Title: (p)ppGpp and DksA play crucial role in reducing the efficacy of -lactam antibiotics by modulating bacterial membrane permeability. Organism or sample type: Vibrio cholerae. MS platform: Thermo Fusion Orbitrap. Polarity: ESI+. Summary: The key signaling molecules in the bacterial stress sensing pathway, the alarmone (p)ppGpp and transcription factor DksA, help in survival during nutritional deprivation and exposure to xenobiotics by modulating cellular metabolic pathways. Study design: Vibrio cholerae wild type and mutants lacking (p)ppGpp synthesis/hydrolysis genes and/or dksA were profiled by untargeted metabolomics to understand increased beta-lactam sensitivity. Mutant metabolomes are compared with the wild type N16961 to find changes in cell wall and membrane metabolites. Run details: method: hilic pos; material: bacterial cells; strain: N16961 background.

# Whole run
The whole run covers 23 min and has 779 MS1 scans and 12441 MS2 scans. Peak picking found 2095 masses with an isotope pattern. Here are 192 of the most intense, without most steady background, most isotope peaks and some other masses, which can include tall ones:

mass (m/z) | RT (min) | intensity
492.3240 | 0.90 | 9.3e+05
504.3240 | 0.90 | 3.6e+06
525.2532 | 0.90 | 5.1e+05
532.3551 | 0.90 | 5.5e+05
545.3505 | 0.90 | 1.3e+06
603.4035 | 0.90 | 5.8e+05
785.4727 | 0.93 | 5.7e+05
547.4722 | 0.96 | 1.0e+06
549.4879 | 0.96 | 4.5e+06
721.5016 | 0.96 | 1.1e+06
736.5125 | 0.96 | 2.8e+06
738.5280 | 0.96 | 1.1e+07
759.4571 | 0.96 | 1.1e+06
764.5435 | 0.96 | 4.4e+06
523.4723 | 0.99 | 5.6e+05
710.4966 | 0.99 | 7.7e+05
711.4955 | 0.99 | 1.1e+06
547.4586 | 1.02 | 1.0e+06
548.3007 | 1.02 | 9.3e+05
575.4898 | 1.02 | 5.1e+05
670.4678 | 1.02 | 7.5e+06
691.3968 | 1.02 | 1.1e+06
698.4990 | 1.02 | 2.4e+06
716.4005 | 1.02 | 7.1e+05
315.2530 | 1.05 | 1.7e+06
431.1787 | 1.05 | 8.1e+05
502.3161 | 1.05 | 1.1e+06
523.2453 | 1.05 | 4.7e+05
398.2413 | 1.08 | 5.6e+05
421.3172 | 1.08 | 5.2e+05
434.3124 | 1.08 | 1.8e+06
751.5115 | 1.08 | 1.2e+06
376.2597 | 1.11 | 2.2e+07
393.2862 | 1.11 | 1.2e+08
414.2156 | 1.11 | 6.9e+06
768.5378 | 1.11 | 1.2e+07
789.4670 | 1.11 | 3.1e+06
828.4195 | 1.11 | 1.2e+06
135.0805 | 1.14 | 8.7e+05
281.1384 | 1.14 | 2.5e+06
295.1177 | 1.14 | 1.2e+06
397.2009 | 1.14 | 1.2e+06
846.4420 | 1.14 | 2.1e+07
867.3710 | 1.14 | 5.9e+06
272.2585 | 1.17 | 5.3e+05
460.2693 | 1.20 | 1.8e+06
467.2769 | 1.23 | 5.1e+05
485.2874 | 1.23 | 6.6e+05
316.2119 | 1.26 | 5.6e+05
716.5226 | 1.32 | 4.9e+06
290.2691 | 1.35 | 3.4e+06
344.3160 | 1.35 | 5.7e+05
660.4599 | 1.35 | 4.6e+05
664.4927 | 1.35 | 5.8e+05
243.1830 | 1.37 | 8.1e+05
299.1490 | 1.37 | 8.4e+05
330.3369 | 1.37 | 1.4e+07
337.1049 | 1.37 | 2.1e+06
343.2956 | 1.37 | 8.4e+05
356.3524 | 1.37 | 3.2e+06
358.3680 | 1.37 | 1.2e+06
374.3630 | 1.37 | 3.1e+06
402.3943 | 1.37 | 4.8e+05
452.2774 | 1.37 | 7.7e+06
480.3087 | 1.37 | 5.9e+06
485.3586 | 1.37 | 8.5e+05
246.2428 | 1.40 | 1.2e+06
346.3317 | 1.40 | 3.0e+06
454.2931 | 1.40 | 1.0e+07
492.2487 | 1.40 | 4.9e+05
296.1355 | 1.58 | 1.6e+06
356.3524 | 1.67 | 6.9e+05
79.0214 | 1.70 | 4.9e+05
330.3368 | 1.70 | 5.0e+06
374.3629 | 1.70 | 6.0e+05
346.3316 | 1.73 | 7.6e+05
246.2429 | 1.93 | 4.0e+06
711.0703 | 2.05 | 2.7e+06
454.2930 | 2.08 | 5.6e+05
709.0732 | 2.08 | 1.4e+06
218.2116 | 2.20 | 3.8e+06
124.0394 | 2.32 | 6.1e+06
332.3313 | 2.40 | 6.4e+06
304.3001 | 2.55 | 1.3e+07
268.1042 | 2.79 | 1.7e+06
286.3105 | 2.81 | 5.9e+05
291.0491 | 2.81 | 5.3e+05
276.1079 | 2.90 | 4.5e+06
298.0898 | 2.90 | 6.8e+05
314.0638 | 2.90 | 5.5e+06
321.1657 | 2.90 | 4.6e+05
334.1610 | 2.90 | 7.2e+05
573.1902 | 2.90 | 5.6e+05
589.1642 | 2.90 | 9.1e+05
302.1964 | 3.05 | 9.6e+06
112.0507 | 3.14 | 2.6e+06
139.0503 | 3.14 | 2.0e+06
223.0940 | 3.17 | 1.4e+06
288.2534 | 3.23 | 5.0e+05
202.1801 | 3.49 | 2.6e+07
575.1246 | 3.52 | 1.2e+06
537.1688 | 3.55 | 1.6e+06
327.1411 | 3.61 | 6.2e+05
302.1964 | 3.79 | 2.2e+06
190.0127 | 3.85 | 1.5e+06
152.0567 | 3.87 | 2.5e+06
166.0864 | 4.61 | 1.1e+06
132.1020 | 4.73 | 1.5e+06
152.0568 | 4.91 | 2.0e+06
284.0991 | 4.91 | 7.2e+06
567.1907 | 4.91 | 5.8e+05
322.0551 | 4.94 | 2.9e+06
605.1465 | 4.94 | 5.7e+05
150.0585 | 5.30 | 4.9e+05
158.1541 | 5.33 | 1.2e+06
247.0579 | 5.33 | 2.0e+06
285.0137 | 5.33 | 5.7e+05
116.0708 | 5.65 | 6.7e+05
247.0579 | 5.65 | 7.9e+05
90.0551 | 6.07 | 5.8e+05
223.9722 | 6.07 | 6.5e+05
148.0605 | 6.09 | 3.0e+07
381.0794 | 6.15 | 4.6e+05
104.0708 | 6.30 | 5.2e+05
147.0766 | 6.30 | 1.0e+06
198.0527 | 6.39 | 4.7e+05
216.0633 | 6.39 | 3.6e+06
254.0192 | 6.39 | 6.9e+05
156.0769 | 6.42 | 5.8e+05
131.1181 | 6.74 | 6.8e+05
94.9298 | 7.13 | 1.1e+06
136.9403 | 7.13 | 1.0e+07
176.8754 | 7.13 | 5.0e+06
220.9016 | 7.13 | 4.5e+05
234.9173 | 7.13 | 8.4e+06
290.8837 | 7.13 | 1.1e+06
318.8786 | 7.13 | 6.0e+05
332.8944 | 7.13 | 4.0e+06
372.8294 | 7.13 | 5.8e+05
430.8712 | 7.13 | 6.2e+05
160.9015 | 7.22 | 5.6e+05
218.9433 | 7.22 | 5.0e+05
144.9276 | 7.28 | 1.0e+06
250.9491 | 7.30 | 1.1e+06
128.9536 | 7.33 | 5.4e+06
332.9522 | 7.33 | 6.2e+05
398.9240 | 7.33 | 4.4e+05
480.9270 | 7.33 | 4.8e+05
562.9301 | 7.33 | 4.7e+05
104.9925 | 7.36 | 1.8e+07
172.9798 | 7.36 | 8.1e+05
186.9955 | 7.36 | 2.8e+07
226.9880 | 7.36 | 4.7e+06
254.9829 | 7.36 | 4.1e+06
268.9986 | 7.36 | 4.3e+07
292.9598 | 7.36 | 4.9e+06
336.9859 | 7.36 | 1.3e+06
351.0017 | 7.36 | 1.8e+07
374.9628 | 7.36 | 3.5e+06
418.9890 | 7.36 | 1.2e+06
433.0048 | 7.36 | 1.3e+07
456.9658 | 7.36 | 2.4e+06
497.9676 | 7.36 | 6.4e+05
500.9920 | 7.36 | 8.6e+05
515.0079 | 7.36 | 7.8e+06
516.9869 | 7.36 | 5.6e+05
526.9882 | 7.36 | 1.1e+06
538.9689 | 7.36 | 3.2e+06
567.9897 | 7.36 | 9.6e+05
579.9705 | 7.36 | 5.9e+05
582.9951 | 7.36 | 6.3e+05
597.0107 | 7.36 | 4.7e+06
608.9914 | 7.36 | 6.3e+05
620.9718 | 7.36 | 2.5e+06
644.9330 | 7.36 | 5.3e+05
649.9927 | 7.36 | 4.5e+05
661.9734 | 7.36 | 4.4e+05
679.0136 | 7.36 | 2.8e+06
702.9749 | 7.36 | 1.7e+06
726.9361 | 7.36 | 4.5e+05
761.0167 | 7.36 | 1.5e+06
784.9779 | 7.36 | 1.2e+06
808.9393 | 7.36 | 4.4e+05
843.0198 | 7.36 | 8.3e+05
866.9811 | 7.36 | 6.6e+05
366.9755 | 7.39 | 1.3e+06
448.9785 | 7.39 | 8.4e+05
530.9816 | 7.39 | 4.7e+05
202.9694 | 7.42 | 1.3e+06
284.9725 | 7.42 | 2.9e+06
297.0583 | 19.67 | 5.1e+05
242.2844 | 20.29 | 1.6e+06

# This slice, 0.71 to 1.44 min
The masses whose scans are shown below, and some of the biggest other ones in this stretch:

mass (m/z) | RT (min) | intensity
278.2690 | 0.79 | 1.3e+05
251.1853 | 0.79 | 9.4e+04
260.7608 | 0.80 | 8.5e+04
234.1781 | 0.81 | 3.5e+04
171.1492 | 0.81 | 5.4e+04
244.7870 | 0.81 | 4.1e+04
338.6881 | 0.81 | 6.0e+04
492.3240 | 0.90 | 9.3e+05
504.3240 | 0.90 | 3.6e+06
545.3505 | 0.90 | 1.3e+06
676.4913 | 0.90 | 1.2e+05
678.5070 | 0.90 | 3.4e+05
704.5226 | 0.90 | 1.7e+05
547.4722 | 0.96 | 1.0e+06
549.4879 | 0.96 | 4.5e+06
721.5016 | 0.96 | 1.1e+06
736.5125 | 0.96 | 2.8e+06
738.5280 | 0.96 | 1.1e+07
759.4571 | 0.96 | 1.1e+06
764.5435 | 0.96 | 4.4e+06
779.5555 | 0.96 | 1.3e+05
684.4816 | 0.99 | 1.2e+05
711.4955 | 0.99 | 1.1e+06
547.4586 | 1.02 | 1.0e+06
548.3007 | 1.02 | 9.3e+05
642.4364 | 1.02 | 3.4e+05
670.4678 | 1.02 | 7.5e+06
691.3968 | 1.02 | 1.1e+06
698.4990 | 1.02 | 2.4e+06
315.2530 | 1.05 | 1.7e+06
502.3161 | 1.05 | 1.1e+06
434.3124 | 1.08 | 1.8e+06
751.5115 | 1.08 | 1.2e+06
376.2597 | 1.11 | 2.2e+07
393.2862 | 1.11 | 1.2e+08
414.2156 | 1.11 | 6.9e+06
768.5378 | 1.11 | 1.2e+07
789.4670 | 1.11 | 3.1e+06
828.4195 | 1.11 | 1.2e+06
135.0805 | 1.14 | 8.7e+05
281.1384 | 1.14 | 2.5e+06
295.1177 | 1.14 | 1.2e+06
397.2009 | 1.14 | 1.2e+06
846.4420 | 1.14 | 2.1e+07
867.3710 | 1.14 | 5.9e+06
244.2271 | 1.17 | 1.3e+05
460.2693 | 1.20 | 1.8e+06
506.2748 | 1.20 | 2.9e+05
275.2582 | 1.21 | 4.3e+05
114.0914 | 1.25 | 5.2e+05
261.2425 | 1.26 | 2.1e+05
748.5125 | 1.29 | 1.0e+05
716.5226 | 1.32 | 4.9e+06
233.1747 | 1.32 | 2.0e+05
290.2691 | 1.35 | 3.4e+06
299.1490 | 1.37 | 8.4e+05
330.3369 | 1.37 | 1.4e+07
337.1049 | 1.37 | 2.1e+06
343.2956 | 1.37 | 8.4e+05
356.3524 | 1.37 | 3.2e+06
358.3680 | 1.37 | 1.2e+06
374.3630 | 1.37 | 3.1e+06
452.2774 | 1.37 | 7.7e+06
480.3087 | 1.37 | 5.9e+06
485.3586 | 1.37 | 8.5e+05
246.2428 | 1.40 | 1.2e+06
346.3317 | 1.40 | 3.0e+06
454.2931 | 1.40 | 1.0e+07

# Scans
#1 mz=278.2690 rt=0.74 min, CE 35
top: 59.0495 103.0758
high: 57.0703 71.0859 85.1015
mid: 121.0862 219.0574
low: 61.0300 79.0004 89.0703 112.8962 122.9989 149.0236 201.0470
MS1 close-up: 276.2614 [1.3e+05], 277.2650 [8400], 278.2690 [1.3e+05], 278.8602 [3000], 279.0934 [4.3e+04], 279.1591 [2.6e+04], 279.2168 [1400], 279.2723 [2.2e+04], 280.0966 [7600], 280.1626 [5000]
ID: Fragments: 103.0758 C5H11O2+, 59.0495 C3H7O+. Tentatively 1-[2-(2-methoxyethoxy)ethoxy]decane, CCCCCCCCCCOCCOCCOC or a related isomer (C15H32O3, [M+NH4]+). Confidence 0.52. Likely class: Organooxygen compounds.

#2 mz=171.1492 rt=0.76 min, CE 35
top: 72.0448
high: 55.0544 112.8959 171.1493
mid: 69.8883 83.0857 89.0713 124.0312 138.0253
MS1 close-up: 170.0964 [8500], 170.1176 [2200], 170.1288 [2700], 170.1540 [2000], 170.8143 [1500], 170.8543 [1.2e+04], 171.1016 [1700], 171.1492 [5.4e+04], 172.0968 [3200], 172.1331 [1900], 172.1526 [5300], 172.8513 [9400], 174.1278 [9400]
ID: Assigned product ions: 72.0448 C3H6NO+, 55.0544 C4H7+. [M+H]+ of C9H18N2O; best candidate, uncertain: 3-Cyclohexyl-1,1-dimethylurea, CN(C)C(=O)NC1CCCCC1. Confidence 0.58.
Possible structures for C9H18N2O [M+H]+ (probability): 3-Cyclohexyl-1,1-dimethylurea, CN(C)C(=O)NC1CCCCC1 (58%); N,N,4,4,6-pentamethyl-5,6-dihydro-1,3-oxazin-2-amine, CC1CC(C)(C)N=C(N(C)C)O1 (5%); something else (37%)

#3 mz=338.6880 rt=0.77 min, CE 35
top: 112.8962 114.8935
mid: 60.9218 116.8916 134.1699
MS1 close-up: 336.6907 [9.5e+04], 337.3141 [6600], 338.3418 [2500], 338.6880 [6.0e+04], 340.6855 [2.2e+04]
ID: Likely inorganic or metal-containing ion. A better scan would help confirm this. Confidence 0.78.

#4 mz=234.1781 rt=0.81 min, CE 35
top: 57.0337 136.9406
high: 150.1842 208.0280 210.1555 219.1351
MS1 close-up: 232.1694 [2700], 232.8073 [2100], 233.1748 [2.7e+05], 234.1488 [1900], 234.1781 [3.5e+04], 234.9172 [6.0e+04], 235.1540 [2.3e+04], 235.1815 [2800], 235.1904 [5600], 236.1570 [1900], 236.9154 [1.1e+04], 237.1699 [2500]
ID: Ion formula C12H25O4+; adduct and structure open. What was isolated is the M+1 isotope of that ion. The spectrum may be mixed.

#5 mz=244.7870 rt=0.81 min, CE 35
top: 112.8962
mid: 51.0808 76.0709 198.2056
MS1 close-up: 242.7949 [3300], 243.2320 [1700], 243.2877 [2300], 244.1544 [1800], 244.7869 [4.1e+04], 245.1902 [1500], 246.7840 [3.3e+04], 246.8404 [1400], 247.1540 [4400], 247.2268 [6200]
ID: Likely inorganic or metal-containing ion. A better scan would help confirm this. Confidence 0.78.

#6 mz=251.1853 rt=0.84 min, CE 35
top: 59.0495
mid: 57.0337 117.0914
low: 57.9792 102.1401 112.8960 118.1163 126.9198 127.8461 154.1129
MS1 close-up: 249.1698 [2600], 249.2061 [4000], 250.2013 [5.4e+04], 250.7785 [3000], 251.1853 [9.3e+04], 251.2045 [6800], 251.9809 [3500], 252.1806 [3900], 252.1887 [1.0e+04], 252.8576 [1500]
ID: Assigned product ions: 59.0495 C3H7O+, 57.0337 C3H5O+. Tentatively Tetrapropylene glycol, CC(O)COC(C)COC(C)COC(C)CO or a related isomer (C12H26O5, [M+H]+). Confidence 0.51. Likely class: Organooxygen compounds.
Possible structures for C12H26O5 [M+H]+ (probability): Tetrapropylene glycol, CC(O)COC(C)COC(C)COC(C)CO (32%); CC(O)COCC(C)OC(C)COCC(C)O (7%); 1-[2-[2-(2-hydroxypropoxy)propoxy]propoxy]propan-2-ol, CC(O)COCC(C)OCC(C)OCC(C)O (6%); 3-[3-[3-(3-hydroxypropoxy)propoxy]propoxy]propan-1-ol, OCCCOCCCOCCCOCCCO (4%); something else (51%)

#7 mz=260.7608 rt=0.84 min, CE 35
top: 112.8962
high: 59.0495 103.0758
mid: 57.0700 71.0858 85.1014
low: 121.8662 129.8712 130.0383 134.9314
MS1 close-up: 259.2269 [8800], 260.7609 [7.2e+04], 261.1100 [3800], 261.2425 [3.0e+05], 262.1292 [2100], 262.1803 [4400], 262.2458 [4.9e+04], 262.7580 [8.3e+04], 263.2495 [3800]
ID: No confident match or formula. The spectrum may be mixed.

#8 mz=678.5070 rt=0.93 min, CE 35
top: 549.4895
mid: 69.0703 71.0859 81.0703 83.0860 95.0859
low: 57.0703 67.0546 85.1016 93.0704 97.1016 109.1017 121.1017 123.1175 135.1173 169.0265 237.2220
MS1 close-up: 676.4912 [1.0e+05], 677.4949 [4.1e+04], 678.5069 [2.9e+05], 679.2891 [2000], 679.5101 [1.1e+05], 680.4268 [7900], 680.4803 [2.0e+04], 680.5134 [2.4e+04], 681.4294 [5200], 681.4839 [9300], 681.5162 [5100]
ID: Fragments: 549.4895 C35H65O4+, 95.0859 C7H11+, 83.0860 C6H11+, 81.0703 C6H9+, 71.0859 C5H11+, 69.0703 C5H9+. Ion formula C36H73NO8P+; adduct and structure open. Confidence 1.00. Likely class: Glycerophospholipids.

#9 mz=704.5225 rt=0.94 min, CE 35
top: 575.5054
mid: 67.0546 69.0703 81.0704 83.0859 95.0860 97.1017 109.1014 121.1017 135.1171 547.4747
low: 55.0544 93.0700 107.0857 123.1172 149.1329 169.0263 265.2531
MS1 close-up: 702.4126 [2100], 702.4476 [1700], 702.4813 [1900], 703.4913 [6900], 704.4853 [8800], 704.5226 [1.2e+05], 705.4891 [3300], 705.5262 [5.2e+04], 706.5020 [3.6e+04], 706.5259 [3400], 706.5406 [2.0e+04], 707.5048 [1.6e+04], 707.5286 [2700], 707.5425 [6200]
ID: Peaks explained: 575.5054 C37H67O4+, 547.4747 C35H63O4+, 95.0860 C7H11+, 81.0704 C6H9+. Ion formula C38H75NO8P+; adduct and structure open. Confidence 1.00. Likely class: Glycerophospholipids.

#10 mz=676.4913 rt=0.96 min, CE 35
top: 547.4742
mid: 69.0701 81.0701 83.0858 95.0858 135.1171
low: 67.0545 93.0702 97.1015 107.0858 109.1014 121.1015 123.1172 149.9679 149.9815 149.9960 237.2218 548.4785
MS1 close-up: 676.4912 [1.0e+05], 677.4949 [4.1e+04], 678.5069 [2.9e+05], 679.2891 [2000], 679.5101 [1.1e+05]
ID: Fragments: 547.4742 C35H63O4+, 95.0858 C7H11+. Tentatively CCCCCCC=CCCCCCCCC(=O)OCC(COP(=O)(O)OC)OC(=O)CCCCCCCC=CCCCCCC or a related isomer (C36H67O8P, [M+NH4]+). Confidence 0.59.

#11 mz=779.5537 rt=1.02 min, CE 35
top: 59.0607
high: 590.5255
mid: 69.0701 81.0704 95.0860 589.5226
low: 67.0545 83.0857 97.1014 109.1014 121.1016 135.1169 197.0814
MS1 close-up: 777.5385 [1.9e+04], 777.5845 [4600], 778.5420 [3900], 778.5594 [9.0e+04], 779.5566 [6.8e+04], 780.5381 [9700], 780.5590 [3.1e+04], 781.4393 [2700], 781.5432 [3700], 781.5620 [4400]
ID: Ion formula C40H80N2O10P+; adduct and structure open. This ion alone may not settle the call. Confidence 0.90.

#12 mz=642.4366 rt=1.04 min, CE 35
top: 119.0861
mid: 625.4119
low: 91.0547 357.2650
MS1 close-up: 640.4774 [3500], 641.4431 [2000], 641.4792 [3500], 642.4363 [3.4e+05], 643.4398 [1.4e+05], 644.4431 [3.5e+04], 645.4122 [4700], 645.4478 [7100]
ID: Fragments: 625.4119 C38H57O7+, 119.0861 C9H11+. Formula C38H56O7 ([M+NH4]+), rings plus double bonds: 11. No structure assigned.

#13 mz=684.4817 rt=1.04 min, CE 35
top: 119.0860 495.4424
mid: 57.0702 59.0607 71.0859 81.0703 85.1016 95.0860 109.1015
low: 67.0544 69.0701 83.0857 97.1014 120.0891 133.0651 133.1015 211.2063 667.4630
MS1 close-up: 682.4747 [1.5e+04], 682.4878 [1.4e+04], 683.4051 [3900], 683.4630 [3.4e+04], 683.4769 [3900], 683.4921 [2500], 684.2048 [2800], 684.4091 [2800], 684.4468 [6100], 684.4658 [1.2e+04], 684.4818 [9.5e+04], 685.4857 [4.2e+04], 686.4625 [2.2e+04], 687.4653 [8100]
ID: Fragments: 495.4424 C31H59O4+, 119.0860 C9H11+, 95.0860 C7H11+, 81.0703 C6H9+, 71.0859 C5H11+, 57.0702 C4H9+. Lipid: PG 28:0 (C34H67O10P, [M+NH4]+).

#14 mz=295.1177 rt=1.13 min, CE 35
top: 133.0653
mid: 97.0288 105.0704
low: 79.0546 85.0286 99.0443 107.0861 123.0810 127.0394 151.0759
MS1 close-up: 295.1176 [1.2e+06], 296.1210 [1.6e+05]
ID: Assigned ions: 151.0759 C9H11O2+, 133.0653 C9H9O+, 105.0704 C8H9+. Level 3: related to the [M+H-H2O]+ ion of Glucopyranose, 1-O-[(2E)-3-(2-hydroxyphenyl)-1-oxo-2-propen-1-yl]-, O=C(C=Cc1ccccc1O)OC1OC(CO)C(O)C(O)C1O, with +H2 -O (-13.9793 Da). That gives C15H19O6+. The scaffold is a hypothesis.

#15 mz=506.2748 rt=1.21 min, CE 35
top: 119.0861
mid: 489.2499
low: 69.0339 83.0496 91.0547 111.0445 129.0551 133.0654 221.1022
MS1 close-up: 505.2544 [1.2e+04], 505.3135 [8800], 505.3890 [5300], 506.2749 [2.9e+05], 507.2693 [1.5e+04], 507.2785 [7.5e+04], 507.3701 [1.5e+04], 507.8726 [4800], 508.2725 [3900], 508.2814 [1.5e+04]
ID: Assigned product ions: 489.2499 C27H37O8+, 119.0861 C9H11+. Ion C27H40NO8+, likely [M+NH4]+ of C27H36O8; structure open. Confidence 0.82.

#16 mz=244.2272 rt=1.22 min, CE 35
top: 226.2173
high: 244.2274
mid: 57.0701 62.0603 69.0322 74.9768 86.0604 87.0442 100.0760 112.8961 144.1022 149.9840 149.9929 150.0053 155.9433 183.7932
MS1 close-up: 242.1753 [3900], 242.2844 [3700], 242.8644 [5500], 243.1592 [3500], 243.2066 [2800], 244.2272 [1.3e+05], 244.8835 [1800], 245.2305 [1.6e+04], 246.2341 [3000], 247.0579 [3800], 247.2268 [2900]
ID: Precursor loses H2O to 226.2173. Fragment formulas: 226.2173 C14H28NO+, 100.0760 C5H10NO+, 86.0604 C4H8NO+. Ion C14H30NO2+, likely [M+H]+ of C14H29NO2; structure open. Confidence 0.87.

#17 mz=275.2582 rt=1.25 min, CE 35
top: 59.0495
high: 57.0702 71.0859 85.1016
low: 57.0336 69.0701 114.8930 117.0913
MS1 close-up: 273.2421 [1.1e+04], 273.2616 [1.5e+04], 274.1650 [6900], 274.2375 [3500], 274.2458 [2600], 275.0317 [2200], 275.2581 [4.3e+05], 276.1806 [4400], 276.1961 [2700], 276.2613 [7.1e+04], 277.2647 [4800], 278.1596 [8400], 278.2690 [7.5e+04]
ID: Assigned product ions: 71.0859 C5H11+, 59.0495 C3H7O+, 57.0702 C4H9+. Ion C16H35O3+, likely [M+H]+ of C16H34O3; structure open. Confidence 0.99.
Possible structures for C16H34O3 [M+H]+ (probability): 1-(1-decoxypropan-2-yloxy)propan-2-ol, CCCCCCCCCCOCC(C)OCC(C)O (11%); CC(C)CCCC(C)CCOCC(C)OCC(C)O (in silico) (8%); something else (81%)

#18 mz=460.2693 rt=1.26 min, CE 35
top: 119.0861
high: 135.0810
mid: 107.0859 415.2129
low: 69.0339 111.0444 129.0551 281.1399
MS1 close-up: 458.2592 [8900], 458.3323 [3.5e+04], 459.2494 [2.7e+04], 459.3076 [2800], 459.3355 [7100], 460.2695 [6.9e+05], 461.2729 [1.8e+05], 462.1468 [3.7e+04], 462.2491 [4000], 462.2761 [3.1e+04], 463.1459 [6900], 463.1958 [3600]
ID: Fragments: 415.2129 C24H31O6+, 135.0810 C9H11O+, 119.0861 C9H11+, 107.0859 C8H11+. Level 4: C26H38NO6+.

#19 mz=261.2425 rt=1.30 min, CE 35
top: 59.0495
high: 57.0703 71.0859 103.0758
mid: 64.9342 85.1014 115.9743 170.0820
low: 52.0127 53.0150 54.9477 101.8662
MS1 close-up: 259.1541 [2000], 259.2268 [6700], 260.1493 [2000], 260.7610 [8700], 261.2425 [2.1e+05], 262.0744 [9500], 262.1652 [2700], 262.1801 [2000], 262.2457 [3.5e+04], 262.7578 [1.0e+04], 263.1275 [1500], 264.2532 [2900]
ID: Peaks explained: 59.0495 C3H7O+, 57.0703 C4H9+. Ion C15H33O3+, likely [M+H]+ of C15H32O3; structure open. Confidence 0.96. Likely class: Organooxygen compounds.
Possible structures for C15H32O3 [M+H]+ (probability): 1-[2-(2-methoxyethoxy)ethoxy]decane, CCCCCCCCCCOCCOCCOC (45%); something else (55%)

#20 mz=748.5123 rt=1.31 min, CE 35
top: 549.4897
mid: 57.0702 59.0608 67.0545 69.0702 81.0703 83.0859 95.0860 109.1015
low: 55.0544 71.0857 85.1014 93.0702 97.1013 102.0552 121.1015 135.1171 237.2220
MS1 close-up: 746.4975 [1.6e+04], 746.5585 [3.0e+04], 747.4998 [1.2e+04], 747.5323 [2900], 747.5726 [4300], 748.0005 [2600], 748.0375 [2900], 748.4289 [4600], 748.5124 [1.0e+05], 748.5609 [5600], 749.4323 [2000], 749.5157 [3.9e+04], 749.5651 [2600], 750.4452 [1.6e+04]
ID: Candidate ion formulas, none certain: C41H70N3O9+ 0.20. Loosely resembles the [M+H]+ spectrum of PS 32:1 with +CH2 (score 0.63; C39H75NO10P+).

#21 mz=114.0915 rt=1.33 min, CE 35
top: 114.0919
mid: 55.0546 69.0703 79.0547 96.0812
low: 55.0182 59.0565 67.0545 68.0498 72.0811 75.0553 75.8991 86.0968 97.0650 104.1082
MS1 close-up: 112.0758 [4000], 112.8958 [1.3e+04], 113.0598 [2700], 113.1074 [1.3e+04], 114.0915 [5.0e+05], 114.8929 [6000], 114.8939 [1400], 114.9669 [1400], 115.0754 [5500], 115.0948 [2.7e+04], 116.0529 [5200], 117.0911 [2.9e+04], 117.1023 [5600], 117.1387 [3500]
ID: Fragment formulas: 97.0650 C6H9O+, 96.0812 C6H10N+, 79.0547 C6H7+, 69.0703 C5H9+, 55.0546 C4H7+, 55.0182 C3H3O+. Ion formula C6H12NO+; adduct and structure open. Confidence 1.00.

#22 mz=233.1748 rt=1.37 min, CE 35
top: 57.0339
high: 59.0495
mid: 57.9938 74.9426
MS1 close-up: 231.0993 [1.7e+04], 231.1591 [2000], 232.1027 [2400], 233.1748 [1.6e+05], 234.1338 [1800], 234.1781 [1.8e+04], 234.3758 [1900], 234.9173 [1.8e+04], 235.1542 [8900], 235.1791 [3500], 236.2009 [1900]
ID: Assigned ions: 59.0495 C3H7O+, 57.0339 C3H5O+. Ion formula C12H25O4+; adduct and structure open. Confidence 0.98.
Possible structures (probability): CC=COC(C)COCC(C)OCC(C)O as [M+H]+ (in silico) (7%); Tetrapropylene glycol, CC(O)COC(C)COC(C)COC(C)CO as [M+H-H2O]+ (4%); CC=COCC(C)OCC(C)OCC(C)O as [M+H]+ (4%); 3-[3-(3-prop-2-enoxypropoxy)propoxy]propan-1-ol, C=CCOCCCOCCCOCCCO as [M+H]+ (4%); something else (81%)

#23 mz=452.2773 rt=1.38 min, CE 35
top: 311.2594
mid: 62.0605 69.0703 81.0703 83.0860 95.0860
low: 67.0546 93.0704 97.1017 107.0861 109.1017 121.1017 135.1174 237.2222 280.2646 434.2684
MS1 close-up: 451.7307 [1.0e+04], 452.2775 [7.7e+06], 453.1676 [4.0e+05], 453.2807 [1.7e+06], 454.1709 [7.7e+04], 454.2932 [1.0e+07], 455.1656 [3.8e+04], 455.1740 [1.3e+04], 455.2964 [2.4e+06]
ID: Peaks explained: 311.2594 C19H35O3+, 83.0860 C6H11+, 69.0703 C5H9+. [M+H]+ of LPE 16:1, C21H42NO7P (rule-based lipid annotation).

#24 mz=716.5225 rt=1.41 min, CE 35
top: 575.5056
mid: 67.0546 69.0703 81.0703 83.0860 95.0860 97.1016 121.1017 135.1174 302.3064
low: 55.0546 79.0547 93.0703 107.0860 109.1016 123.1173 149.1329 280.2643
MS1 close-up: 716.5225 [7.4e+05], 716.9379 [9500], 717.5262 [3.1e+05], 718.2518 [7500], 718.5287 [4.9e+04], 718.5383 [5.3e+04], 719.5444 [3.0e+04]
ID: Lipid: PE 34:2 (C39H74NO8P, [M+H]+).

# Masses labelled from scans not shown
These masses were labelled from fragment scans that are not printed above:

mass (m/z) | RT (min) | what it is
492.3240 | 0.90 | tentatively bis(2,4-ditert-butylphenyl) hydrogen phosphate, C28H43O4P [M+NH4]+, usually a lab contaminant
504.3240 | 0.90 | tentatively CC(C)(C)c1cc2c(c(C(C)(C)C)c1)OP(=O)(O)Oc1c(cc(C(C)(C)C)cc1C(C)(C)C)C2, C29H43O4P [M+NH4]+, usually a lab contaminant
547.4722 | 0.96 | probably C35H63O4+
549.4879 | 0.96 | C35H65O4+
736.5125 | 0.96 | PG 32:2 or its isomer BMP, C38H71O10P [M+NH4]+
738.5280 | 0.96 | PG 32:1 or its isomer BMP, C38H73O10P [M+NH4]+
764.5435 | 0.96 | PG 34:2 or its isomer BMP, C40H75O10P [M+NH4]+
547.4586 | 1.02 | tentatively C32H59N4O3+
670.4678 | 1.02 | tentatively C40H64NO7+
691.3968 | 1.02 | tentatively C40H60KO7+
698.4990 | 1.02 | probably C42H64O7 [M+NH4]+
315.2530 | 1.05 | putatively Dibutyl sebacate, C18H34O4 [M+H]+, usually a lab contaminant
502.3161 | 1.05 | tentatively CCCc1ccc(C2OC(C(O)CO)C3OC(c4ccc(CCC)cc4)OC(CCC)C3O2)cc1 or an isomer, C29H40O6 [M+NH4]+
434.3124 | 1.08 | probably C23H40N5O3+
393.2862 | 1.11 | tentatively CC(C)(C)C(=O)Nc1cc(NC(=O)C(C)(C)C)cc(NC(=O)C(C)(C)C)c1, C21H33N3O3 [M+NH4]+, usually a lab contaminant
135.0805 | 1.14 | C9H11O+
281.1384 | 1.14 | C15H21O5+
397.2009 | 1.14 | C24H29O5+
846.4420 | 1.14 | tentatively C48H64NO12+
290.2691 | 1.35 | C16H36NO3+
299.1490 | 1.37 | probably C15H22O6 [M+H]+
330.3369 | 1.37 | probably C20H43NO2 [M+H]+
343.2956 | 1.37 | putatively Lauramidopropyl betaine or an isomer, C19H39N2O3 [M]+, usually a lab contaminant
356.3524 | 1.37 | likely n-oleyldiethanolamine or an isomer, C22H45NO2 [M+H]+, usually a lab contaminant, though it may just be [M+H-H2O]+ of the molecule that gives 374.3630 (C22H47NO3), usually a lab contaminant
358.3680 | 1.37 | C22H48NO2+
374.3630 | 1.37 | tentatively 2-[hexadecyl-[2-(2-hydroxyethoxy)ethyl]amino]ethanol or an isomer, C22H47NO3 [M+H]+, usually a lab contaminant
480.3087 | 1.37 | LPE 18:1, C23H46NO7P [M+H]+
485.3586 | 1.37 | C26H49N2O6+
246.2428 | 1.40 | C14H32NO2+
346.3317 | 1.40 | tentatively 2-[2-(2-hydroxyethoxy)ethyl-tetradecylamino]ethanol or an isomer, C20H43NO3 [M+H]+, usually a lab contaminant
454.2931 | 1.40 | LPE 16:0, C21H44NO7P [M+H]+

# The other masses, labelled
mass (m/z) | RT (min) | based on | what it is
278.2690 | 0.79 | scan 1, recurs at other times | tentatively 1-[2-(2-methoxyethoxy)ethoxy]decane or an isomer, C15H32O3 [M+NH4]+, usually a lab contaminant (perhaps background, or a peak's tail)
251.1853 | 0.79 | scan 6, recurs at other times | tentatively Tetrapropylene glycol or an isomer, C12H26O5 [M+H]+, usually a lab contaminant (perhaps background, or a peak's tail)
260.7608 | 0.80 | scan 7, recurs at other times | unknown (perhaps background, or a peak's tail)
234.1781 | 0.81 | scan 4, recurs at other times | perhaps an isotope peak of C12H25O4+ (perhaps background, or a peak's tail)
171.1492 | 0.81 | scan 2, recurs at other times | tentatively 3-Cyclohexyl-1,1-dimethylurea, C9H18N2O [M+H]+ (perhaps background, or a peak's tail)
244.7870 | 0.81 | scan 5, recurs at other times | probably an inorganic or metal-containing ion (perhaps background, or a peak's tail)
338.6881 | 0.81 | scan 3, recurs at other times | probably an inorganic or metal-containing ion (perhaps background, or a peak's tail)
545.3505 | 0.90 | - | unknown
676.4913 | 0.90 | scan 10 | tentatively CCCCCCC=CCCCCCCCC(=O)OCC(COP(=O)(O)OC)OC(=O)CCCCCCCC=CCCCCCC or an isomer, C36H67O8P [M+NH4]+
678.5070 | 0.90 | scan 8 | C36H73NO8P+
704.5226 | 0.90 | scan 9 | C38H75NO8P+
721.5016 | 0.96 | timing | probably [M+H]+ of the molecule that gives 738.5280 (PG 32:1 or its isomer BMP)
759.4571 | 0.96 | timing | probably [M+K]+ of the molecule that gives 738.5280 (PG 32:1 or its isomer BMP)
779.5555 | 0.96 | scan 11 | probably C40H80N2O10P+
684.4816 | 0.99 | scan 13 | PG 28:0 or its isomer BMP, C34H67O10P [M+NH4]+
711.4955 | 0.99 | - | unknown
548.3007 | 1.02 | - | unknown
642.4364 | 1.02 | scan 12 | probably C38H56O7 [M+NH4]+
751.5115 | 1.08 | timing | probably [2M+H]+ of the molecule that gives 393.2862 (C21H33N3O3), usually a lab contaminant
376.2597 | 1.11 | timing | probably [M+H]+ of the molecule that gives 393.2862 (C21H33N3O3), usually a lab contaminant
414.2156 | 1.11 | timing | probably [M+K]+ of the molecule that gives 393.2862 (C21H33N3O3), usually a lab contaminant
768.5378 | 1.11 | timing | probably [2M+NH4]+ of the molecule that gives 393.2862 (C21H33N3O3), usually a lab contaminant
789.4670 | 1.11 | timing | probably [2M+K]+ of the molecule that gives 393.2862 (C21H33N3O3), usually a lab contaminant
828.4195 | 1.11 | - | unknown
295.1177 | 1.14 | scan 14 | C15H19O6+
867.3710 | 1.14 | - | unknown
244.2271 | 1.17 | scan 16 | probably C14H29NO2 [M+H]+
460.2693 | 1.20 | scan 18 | C26H38NO6+
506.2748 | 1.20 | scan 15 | probably C27H36O8 [M+NH4]+
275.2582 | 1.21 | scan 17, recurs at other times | probably C16H34O3 [M+H]+ (perhaps background, or a peak's tail)
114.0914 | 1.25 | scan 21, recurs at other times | C6H12NO+ (perhaps background, or a peak's tail)
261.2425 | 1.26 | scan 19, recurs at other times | probably C15H32O3 [M+H]+ (perhaps background, or a peak's tail)
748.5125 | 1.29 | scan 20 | unknown
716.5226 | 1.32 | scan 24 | PE 34:2, C39H74NO8P [M+H]+
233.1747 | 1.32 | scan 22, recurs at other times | C12H25O4+ (perhaps background, or a peak's tail)
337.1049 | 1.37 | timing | probably [M+K]+ of the molecule that gives 299.1490 (C15H22O6)
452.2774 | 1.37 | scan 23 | LPE 16:1, C21H42NO7P [M+H]+

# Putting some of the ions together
- At 0.96 min, 3 masses probably come from one molecule, PG 32:1 or its isomer BMP (C38H73O10P): 738.5280 [M+NH4]+, 721.5016 [M+H]+ and 759.4571 [M+K]+.
- At 1.11 min, 6 masses probably come from one molecule, tentatively CC(C)(C)C(=O)Nc1cc(NC(=O)C(C)(C)C)cc(NC(=O)C(C)(C)C)c1 (C21H33N3O3), usually a lab contaminant: 393.2862 [M+NH4]+, 376.2597 [M+H]+, 414.2156 [M+K]+, 751.5115 [2M+H]+, 768.5378 [2M+NH4]+ and 789.4670 [2M+K]+.
- At 1.37 min, 2 masses probably come from one molecule, C15H22O6: 299.1490 [M+H]+ and 337.1049 [M+K]+.